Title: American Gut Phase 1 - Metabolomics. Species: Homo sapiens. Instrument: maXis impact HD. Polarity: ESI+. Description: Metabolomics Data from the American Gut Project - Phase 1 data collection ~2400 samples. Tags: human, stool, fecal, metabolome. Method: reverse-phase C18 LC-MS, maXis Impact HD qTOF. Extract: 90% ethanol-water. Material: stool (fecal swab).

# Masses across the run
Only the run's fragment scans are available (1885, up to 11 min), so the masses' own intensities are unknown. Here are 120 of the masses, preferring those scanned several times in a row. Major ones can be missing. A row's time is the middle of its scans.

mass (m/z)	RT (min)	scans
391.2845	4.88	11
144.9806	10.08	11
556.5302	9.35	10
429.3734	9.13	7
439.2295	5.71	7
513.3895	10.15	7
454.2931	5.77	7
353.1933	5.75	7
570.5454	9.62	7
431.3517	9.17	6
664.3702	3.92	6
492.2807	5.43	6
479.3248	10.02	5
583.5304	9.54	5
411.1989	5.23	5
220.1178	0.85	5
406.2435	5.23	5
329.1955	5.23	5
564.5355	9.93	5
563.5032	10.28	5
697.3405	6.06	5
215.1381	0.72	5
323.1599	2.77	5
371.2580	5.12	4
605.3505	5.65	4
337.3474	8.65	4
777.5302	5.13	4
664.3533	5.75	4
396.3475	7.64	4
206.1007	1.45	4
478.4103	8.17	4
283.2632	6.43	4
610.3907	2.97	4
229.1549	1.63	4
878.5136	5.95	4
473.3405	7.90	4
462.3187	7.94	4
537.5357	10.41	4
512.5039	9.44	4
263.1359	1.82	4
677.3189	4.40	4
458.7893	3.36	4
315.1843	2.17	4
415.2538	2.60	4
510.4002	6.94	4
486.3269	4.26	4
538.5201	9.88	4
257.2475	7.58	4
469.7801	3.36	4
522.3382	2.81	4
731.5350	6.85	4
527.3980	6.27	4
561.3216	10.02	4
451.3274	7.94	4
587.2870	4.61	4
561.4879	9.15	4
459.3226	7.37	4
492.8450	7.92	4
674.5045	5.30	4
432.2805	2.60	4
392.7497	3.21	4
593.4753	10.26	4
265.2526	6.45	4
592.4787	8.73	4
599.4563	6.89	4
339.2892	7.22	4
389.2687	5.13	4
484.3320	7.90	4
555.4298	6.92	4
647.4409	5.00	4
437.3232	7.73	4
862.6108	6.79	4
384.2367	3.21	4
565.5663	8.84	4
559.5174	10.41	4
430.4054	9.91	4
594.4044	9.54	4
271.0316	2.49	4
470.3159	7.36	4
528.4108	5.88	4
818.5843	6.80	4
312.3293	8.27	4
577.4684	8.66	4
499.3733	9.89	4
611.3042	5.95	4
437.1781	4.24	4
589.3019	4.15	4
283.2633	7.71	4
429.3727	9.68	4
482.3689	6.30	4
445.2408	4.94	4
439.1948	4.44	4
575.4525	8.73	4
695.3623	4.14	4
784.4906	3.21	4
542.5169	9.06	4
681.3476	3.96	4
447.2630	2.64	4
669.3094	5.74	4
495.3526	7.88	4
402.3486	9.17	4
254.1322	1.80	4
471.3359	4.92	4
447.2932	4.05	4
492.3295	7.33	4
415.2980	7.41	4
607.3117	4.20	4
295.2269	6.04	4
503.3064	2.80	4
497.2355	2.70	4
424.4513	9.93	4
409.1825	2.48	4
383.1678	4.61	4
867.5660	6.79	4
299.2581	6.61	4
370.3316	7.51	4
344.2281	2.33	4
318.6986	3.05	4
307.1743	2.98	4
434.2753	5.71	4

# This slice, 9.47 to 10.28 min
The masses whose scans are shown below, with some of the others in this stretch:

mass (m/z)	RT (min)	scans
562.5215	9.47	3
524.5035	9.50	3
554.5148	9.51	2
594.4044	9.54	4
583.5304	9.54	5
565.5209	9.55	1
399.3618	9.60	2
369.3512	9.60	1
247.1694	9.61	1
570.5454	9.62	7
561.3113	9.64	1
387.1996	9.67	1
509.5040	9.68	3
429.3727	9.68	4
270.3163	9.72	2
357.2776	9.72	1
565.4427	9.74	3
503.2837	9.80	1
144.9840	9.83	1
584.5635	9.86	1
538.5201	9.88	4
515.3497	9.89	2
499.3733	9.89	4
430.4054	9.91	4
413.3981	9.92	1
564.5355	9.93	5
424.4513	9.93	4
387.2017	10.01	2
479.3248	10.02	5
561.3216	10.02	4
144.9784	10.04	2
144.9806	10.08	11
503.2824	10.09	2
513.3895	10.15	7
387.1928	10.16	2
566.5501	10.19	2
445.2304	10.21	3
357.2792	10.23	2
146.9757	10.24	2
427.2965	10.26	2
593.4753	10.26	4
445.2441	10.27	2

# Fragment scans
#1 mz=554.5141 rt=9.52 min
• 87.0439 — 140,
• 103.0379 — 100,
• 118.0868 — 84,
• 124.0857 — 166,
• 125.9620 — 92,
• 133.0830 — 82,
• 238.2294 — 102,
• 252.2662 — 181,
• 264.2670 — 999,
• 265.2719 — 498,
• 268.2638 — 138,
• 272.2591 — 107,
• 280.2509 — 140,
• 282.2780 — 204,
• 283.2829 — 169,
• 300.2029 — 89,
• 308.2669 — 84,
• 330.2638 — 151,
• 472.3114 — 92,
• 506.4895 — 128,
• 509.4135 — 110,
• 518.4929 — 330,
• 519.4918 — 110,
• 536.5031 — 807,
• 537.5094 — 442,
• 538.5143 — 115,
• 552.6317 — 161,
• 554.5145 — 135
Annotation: Ion formula C34H68NO4+; adduct and structure open.

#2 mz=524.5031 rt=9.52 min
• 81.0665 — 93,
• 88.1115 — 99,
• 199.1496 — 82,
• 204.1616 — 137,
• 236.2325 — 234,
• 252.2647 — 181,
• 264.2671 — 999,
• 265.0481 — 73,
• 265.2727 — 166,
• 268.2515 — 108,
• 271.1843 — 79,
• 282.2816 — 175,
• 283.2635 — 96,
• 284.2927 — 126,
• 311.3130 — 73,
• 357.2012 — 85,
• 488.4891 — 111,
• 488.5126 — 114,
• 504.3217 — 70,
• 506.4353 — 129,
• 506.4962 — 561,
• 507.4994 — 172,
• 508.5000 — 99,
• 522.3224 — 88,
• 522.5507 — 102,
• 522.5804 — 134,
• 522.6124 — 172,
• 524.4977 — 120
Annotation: Likely formula C33H65NO3 ([M+H]+, ion C33H66NO3+).

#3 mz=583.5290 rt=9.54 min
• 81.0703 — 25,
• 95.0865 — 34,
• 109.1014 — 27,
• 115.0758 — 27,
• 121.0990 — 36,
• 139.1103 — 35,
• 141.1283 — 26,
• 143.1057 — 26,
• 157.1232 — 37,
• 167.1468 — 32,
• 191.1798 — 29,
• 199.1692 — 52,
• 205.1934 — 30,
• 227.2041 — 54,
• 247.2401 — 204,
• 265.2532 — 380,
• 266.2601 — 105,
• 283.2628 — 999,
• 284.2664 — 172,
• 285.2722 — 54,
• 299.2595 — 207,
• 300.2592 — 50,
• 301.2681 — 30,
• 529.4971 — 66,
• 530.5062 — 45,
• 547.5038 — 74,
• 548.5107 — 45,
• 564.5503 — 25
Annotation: Likely formula C36H70O5 ([M+H]+, ion C36H71O5+). A better scan would help confirm this. Estimated probability 0.75.
Chance of each structure for C36H70O5 [M+H]+: 12-(7-hydroxyoctadecanoyloxy)octadecanoic acid, CCCCCCCCCCCC(O)CCCCCC(=O)OC(CCCCCC)CCCCCCCCCCC(=O)O 0.16; 12-(12-hydroxyoctadecanoyloxy)octadecanoic acid, CCCCCCC(O)CCCCCCCCCCC(=O)OC(CCCCCC)CCCCCCCCCCC(=O)O 0.14; 4-(12-hydroxyoctadecanoyloxy)octadecanoic acid, CCCCCCCCCCCCCCC(CCC(=O)O)OC(=O)CCCCCCCCCCC(O)CCCCCC 0.03; something else 0.67
Assigned peaks: 199.1692 = C12H23O2+; 283.2628 = C18H35O2+; 529.4971 = C36H65O2+

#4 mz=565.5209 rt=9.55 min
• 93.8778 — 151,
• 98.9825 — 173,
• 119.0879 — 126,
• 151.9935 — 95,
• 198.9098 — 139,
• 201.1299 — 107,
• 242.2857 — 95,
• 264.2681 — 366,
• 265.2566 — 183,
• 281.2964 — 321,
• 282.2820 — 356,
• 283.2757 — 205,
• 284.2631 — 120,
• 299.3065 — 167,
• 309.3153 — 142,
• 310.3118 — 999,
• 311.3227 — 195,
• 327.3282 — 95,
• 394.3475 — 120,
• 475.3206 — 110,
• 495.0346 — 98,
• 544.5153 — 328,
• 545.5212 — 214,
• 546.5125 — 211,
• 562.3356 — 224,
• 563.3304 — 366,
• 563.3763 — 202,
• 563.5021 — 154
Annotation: Ion formula C36H69O4+; adduct and structure open. A better scan would help confirm this. Much of the strong signal is not assigned to this ion.

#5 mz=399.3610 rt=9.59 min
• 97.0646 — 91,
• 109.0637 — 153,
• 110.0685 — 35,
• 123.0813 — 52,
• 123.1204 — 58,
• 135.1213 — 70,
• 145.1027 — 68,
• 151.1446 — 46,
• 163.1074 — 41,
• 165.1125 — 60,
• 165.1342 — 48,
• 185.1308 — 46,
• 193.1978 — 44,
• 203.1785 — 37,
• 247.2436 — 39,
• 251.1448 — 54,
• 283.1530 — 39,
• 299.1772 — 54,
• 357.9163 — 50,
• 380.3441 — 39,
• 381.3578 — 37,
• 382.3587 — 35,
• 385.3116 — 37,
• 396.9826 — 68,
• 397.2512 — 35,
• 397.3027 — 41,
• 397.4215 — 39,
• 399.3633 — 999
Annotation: Tentative composition C28H47O+. A better scan would help confirm this.

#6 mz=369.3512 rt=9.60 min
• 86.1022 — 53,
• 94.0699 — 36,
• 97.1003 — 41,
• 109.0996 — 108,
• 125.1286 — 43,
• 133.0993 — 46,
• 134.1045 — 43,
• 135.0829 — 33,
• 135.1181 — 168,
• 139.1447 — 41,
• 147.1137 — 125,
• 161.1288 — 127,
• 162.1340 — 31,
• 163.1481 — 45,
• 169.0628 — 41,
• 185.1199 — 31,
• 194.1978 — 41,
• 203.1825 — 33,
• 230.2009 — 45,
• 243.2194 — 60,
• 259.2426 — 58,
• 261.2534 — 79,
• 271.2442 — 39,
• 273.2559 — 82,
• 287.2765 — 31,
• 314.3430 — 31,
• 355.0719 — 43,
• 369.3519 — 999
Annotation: Ion formula C27H45+; adduct and structure open. A better scan would help confirm this.

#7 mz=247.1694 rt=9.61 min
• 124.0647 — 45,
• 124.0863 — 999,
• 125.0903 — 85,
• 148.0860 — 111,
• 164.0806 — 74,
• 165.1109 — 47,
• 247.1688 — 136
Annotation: Ion formula C16H23O2+; adduct and structure open. A better scan would help confirm this. Much of the strong signal is not assigned to this ion.

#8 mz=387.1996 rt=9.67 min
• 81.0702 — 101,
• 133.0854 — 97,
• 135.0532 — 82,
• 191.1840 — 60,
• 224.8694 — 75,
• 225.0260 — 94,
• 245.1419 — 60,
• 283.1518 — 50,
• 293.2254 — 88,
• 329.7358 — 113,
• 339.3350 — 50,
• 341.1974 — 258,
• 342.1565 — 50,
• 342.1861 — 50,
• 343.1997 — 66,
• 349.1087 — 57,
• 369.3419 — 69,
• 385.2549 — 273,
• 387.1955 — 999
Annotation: Low-mass fragments fit 81.0702 C6H9+. No confident formula. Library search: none.

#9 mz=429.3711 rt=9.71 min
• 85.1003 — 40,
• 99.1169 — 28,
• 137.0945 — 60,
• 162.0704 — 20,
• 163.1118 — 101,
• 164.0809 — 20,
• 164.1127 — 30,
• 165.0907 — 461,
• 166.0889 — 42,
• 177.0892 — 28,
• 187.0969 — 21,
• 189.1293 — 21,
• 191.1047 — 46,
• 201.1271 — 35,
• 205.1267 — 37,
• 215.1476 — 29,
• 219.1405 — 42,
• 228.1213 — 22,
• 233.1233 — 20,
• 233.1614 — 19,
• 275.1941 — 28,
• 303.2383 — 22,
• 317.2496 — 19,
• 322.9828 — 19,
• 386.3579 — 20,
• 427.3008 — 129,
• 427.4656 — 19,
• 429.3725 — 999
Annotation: Ion formula C29H49O2+; adduct and structure open. A better scan would help confirm this. Estimated probability 0.97.
Assigned peaks: 85.1003 = C6H13+; 99.1169 = C7H15+; 163.1118 = C11H15O+; 165.0907 = C10H13O2+; 201.1271 = C14H17O+; 429.3725 = C29H49O2+ (precursor)

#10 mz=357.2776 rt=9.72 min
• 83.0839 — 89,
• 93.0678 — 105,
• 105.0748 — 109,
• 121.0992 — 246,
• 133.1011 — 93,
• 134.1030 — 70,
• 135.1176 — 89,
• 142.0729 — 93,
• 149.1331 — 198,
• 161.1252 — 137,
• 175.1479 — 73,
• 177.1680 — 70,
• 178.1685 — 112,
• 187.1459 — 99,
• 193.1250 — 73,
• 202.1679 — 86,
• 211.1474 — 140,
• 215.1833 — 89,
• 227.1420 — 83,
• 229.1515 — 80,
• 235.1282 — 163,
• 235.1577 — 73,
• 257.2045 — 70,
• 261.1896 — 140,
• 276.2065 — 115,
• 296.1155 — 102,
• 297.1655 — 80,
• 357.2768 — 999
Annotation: Ion formula C24H37O2+; adduct and structure open. A better scan would help confirm this.

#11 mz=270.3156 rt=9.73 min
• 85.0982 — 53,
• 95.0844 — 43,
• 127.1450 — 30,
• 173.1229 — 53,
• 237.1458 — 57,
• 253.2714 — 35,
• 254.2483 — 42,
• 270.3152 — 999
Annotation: Tentative composition C18H40N+.

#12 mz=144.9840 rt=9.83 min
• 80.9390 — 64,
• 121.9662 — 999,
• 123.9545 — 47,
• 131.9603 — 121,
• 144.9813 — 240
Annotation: Reads as inorganic or metal-containing ion. A better scan would help confirm this. Estimated probability 0.57.

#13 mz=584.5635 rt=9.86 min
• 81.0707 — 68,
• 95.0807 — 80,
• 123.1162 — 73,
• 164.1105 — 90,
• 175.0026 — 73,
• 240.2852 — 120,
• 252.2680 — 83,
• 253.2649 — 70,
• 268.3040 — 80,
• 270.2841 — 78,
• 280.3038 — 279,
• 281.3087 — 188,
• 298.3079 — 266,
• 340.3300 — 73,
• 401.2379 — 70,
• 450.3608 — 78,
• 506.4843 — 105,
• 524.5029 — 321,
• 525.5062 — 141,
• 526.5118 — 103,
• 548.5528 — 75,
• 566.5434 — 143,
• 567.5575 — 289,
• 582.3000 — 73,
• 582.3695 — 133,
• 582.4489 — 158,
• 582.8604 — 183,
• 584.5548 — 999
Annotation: Low-mass fragments fit 123.1162 C9H15+. No confident formula. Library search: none.

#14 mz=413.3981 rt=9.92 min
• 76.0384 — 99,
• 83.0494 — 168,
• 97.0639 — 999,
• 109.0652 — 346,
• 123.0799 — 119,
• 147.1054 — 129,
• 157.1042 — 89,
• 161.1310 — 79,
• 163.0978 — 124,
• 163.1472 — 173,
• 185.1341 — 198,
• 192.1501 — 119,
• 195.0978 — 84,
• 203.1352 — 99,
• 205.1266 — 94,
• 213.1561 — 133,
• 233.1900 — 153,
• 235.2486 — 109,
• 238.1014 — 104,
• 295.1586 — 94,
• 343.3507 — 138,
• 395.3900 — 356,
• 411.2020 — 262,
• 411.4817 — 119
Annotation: Low-mass fragments fit 163.1472 C12H19+, 163.0978 C8H11N4+, 123.0799 C8H11O+, 109.0652 C7H9O+, 83.0494 C5H7O+. No confident formula. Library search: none.

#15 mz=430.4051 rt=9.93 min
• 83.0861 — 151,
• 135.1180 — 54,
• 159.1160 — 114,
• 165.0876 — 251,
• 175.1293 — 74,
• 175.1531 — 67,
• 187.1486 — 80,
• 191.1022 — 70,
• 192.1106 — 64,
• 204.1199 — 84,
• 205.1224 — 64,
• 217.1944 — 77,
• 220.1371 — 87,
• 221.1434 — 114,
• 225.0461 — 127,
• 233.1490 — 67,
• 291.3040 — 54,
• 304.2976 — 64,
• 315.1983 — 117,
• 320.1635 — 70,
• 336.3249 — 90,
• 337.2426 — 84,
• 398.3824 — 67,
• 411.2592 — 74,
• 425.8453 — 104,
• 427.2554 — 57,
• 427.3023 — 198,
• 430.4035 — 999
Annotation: Tentative composition C29H52NO+. A better scan would help confirm this.

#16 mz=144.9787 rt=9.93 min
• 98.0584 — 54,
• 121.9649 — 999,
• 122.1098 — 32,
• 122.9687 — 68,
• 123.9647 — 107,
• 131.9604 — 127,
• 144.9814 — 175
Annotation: Reads as inorganic or metal-containing ion. Estimated probability 0.80.

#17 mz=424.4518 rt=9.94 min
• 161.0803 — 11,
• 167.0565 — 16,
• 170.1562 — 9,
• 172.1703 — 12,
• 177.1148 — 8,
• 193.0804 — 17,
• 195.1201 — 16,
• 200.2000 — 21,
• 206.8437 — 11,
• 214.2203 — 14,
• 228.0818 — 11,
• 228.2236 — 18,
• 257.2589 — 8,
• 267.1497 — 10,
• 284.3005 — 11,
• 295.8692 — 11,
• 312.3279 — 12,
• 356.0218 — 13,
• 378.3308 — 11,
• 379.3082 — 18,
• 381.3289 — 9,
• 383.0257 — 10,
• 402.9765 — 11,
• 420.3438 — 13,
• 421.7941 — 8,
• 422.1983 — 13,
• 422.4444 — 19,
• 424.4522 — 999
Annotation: Tentative composition C28H58NO+. A better scan would help confirm this.

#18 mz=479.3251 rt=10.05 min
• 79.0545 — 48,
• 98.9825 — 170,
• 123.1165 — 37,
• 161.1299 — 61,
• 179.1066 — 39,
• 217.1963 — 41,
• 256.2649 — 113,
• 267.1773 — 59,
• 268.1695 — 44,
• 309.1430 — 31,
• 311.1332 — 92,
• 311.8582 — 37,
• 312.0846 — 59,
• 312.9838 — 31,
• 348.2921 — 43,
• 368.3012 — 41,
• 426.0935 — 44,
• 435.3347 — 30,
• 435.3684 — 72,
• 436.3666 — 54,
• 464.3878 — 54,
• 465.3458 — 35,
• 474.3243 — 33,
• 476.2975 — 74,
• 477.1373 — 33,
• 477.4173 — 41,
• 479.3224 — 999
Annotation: Mass differences fit CO2 to 435.3347. Low-mass fragments fit 123.1165 C9H15+, 79.0545 C6H7+. No confident formula. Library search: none.

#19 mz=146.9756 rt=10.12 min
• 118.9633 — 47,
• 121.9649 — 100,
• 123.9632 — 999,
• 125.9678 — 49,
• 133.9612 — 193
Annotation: Reads as inorganic or metal-containing ion. Estimated probability 0.80.

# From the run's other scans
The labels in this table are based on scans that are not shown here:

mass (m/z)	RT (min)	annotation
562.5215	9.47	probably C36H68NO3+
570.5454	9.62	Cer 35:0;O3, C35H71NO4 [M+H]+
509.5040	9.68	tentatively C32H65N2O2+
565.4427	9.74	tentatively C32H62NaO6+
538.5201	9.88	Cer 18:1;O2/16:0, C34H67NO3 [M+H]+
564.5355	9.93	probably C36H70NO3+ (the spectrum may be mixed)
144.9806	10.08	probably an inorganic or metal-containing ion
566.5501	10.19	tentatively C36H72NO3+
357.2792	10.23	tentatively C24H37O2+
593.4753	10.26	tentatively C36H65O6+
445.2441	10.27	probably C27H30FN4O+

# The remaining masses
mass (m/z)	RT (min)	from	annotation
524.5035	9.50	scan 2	probably C33H65NO3 [M+H]+
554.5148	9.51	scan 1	probably C34H68NO4+
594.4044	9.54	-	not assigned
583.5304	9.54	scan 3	probably C36H70O5 [M+H]+
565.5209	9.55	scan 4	probably C36H69O4+ (the spectrum may be mixed)
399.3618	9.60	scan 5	tentatively C28H47O+
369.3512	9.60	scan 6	probably C27H45+
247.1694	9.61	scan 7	probably C16H23O2+ (the spectrum may be mixed)
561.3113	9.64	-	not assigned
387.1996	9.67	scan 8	not assigned
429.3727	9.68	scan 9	probably C29H49O2+
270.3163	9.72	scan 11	tentatively C18H40N+
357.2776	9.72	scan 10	probably C24H37O2+
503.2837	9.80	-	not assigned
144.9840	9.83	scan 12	probably an inorganic or metal-containing ion
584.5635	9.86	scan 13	not assigned
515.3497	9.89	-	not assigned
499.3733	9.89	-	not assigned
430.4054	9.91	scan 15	tentatively C29H52NO+
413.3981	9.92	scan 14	not assigned
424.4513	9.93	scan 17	tentatively C28H58NO+
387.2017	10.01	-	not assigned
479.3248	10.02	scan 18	not assigned
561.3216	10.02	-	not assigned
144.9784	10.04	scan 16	probably an inorganic or metal-containing ion
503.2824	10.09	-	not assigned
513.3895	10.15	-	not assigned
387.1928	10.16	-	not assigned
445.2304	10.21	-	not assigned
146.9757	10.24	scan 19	probably an inorganic or metal-containing ion
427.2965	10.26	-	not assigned